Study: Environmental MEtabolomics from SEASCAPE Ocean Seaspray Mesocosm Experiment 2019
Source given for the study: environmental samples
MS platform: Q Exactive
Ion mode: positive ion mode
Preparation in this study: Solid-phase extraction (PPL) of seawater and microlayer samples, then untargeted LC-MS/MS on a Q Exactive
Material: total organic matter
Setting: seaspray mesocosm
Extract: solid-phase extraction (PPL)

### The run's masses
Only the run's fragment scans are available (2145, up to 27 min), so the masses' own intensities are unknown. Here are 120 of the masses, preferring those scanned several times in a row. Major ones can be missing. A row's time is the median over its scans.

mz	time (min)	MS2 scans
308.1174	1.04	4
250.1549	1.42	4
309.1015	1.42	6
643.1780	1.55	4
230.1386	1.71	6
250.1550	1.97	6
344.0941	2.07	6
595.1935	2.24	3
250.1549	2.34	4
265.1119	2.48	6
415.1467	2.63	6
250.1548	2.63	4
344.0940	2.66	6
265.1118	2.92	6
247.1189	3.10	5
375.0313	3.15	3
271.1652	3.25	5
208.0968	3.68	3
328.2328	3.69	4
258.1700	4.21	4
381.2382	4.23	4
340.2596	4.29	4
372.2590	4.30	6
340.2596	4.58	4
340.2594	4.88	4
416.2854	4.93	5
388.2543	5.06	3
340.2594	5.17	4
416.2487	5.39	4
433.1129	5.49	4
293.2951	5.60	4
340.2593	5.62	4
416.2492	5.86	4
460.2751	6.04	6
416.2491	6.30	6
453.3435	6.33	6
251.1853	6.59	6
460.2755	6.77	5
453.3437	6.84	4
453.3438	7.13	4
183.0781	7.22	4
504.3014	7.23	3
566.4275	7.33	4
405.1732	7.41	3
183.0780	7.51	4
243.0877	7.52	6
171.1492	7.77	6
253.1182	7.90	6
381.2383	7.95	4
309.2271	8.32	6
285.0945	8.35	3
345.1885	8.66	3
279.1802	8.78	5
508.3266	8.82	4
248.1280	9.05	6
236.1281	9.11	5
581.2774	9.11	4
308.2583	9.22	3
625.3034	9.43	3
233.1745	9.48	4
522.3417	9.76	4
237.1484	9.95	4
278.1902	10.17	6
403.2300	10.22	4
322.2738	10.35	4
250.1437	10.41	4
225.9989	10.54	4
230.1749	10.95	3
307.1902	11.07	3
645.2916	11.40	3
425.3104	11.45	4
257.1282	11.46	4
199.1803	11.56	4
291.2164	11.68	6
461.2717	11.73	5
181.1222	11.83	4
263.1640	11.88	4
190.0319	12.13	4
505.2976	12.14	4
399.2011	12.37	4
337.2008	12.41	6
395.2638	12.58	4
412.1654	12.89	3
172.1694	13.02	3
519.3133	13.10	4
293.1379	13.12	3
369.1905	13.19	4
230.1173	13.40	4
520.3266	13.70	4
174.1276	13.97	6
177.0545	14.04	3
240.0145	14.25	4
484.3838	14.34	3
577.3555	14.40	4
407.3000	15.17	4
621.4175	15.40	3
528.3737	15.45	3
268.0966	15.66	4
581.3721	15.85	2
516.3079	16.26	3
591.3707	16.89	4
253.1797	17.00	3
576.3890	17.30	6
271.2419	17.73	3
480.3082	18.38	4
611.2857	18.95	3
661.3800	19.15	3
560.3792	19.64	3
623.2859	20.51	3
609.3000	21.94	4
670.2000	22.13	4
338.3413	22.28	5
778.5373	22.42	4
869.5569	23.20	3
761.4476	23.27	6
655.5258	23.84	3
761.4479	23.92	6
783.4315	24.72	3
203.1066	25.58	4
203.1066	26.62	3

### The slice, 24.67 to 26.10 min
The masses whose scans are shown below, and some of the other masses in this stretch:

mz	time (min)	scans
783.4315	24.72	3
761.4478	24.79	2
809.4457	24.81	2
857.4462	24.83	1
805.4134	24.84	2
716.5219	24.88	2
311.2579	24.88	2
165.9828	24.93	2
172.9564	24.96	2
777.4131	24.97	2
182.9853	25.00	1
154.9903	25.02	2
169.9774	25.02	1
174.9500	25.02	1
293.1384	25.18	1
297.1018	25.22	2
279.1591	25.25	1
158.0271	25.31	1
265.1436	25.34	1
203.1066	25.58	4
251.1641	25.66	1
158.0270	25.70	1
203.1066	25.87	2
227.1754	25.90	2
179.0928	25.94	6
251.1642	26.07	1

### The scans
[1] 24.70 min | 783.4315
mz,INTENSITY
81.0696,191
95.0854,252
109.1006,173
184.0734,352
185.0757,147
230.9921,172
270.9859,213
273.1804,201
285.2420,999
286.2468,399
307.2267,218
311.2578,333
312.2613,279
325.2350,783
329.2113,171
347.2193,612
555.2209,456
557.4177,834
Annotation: Fragments with one fitting formula: 109.1006 C8H13+, 95.0854 C7H11+, 81.0696 C6H9+.

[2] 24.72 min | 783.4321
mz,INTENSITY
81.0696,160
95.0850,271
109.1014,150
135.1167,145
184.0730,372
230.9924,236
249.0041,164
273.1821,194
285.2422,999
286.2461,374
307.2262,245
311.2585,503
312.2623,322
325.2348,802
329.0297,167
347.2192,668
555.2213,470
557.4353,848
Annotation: Fragments with one fitting formula: 135.1167 C10H15+, 109.1014 C8H13+, 95.0850 C7H11+, 81.0696 C6H9+.

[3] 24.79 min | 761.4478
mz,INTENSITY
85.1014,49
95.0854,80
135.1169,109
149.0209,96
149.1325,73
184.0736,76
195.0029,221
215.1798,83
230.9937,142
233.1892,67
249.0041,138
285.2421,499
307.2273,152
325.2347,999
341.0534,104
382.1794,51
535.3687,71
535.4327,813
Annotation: Tentatively the lipid SQDG 28:0 (C37H70O12S, [M+Na]+). Confidence 0.51.
Assigned peaks:
535.4327 = C31H60NaO5+
341.0534 = C11H17O10S+
325.2347 = C17H34NaO4+
307.2273 = C19H31O3+
285.2421 = C17H33O3+
249.0041 = C6H10NaO7S+
233.1892 = C16H25O+
230.9937 = C6H8NaO6S+
215.1798 = C16H23+
149.1325 = C11H17+
149.0209 = C6H6NaO3+
135.1169 = C10H15+
95.0854 = C7H11+
85.1014 = C6H13+

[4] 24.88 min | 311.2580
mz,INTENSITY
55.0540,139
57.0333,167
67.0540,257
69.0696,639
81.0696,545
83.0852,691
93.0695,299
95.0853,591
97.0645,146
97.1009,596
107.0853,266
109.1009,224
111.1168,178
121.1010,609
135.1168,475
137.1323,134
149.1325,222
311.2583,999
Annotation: Ion C19H35O3+, likely [M+H-H2O]+ of C19H36O4; structure open. Confidence 0.89. Likely class: Glycerolipids.
Assigned peaks:
311.2583 = C19H35O3+ precursor
149.1325 = C11H17+ (loss of C8H18O3)
137.1323 = C10H17+ (loss of C9H18O3)
135.1168 = C10H15+ (loss of C9H20O3)
121.1010 = C9H13+ (loss of C10H22O3)
111.1168 = C8H15+
109.1009 = C8H13+
107.0853 = C8H11+
97.1009 = C7H13+
97.0645 = C6H9O+
95.0853 = C7H11+
93.0695 = C7H9+
83.0852 = C6H11+
81.0696 = C6H9+
69.0696 = C5H9+
67.0540 = C5H7+
57.0333 = C3H5O+
55.0540 = C4H7+

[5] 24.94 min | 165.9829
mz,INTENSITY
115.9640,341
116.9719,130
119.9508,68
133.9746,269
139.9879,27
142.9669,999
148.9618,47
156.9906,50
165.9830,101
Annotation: Likely inorganic or metal-containing ion. Confidence 0.80.

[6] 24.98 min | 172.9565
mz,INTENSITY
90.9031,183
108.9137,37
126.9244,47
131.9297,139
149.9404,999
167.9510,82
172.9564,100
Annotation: Likely inorganic or metal-containing ion. Confidence 0.80.

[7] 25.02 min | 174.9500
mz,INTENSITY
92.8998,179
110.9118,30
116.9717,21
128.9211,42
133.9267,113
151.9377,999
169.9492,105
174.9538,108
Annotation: Likely inorganic or metal-containing ion. Confidence 0.80.

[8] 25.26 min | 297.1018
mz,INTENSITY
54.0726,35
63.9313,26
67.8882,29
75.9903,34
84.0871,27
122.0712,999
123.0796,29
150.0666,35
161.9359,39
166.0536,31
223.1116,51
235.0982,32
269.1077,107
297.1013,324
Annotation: Tentative composition C12H17N4O3S+. Confidence 0.78.
Assigned peaks:
297.1013 = C12H17N4O3S+ precursor
122.0712 = C6H8N3+ (loss of C6H9NO3S)

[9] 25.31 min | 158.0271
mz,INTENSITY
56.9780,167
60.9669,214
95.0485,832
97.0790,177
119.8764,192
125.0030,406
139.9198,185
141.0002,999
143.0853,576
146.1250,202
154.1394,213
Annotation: Composition C6H8NO2S+; not identified further. A better scan would help confirm this.

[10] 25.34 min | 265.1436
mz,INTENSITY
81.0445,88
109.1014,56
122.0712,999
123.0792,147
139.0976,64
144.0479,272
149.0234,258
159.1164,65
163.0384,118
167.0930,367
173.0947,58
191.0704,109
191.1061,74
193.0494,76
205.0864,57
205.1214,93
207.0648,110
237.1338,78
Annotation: Tentative composition C15H21O4+.

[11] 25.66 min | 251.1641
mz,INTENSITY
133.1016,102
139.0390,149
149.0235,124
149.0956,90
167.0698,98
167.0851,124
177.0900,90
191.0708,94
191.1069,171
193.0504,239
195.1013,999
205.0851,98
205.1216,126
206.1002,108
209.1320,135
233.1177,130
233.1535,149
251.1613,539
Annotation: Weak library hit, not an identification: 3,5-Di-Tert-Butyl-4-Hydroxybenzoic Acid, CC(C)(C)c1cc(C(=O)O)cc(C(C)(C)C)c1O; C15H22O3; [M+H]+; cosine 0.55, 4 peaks. Tentative formulas, best first: C15H23O3+, score 0.90. If C15H23O3+: assigned ions: 233.1535 C15H21O2+, 205.1216 C13H17O2+, 195.1013 C11H15O3+, 191.1069 C12H15O2+, 177.0900 C11H13O2+, 167.0851 C13H11+, 167.0698 C9H11O3+, 149.0956 C10H13O+, 139.0390 C7H7O3+, 133.1016 C10H13+. Precursor loses H2O to 233.1535, C2H6O to 205.1216, C4H8 to 195.1013.

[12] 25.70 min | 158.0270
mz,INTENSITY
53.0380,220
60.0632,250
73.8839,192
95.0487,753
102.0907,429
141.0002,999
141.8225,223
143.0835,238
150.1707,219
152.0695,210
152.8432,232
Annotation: Composition C6H8NO2S+; not identified further. A better scan would help confirm this.

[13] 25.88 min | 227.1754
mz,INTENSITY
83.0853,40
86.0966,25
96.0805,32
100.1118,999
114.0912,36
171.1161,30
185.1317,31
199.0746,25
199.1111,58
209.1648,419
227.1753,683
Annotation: Ion C12H23N2O2+, likely [M+H]+ of C12H22N2O2; structure open. Confidence 0.81.
Candidates for C12H22N2O2 [M+H]+, with the chance of each:
1,8-diazacyclotetradecane-2,7-dione, O=C1CCCCC(=O)NCCCCCCN1 (37%)
not listed (63%)
Assigned peaks:
227.1753 = C12H23N2O2+ precursor
209.1648 = C12H21N2O+ (loss of H2O)
100.1118 = C6H14N+ (loss of C6H9NO2)
83.0853 = C6H11+ (loss of C6H12N2O2)

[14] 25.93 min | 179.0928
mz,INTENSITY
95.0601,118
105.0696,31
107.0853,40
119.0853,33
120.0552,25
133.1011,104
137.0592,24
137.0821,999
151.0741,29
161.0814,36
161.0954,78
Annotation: Ion C8H11N4O+, likely [M+H]+ of C8H10N4O; structure open. Confidence 0.89.
Assigned peaks:
137.0821 = C6H9N4+ (loss of C2H2O)
95.0601 = C5H7N2+ (loss of C3H4N2O)

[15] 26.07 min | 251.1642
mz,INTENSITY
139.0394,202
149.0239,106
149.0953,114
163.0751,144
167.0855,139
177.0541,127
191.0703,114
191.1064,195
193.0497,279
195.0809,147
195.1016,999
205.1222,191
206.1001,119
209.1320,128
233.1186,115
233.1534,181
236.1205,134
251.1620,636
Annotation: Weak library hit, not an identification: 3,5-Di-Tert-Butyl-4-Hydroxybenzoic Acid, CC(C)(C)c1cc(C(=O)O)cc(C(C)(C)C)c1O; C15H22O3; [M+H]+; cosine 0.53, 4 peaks. Tentative formulas, best first: C15H23O3+, score 0.84. If right, neutral C15H22O3, [M+H]+. If C15H23O3+: peaks explained: 233.1534 C15H21O2+, 205.1222 C13H17O2+, 195.1016 C11H15O3+, 191.1064 C12H15O2+, 167.0855 C13H11+, 163.0751 C10H11O2+, 149.0953 C10H13O+, 139.0394 C7H7O3+. Precursor loses H2O to 233.1534, C2H6O to 205.1222, C4H8 to 195.1016.

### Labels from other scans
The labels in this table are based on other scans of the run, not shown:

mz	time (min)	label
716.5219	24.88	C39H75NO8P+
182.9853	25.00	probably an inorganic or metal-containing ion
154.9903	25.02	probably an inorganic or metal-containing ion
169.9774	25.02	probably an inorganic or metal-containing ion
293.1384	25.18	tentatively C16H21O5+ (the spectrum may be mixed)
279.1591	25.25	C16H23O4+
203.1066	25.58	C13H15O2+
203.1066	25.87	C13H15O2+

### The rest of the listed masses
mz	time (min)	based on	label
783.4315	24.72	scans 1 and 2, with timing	probably [M+2Na-H]+ of the molecule that gives 761.4478 (tentatively SQDG 28:0)
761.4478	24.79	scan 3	tentatively SQDG 28:0, C37H70O12S [M+Na]+
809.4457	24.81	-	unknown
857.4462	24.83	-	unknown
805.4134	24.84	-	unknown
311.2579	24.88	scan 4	probably C19H36O4 [M+H-H2O]+
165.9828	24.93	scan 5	probably an inorganic or metal-containing ion
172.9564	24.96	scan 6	probably an inorganic or metal-containing ion
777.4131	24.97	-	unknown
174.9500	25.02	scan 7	probably an inorganic or metal-containing ion
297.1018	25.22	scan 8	tentatively C12H17N4O3S+
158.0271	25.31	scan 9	probably C6H8NO2S+
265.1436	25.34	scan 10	tentatively C15H21O4+
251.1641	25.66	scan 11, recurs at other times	unknown (perhaps background, or a peak's tail)
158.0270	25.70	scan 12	probably C6H8NO2S+
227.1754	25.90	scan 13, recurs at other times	probably C12H22N2O2 [M+H]+ (perhaps background, or a peak's tail)
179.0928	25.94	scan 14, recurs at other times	probably C8H10N4O [M+H]+ (perhaps background, or a peak's tail)
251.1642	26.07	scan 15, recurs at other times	unknown (perhaps background, or a peak's tail)

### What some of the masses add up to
- At 24.79 min, 2 masses probably come from one molecule, tentatively SQDG 28:0 (C37H70O12S): 761.4478 [M+Na]+ and 783.4315 [M+2Na-H]+.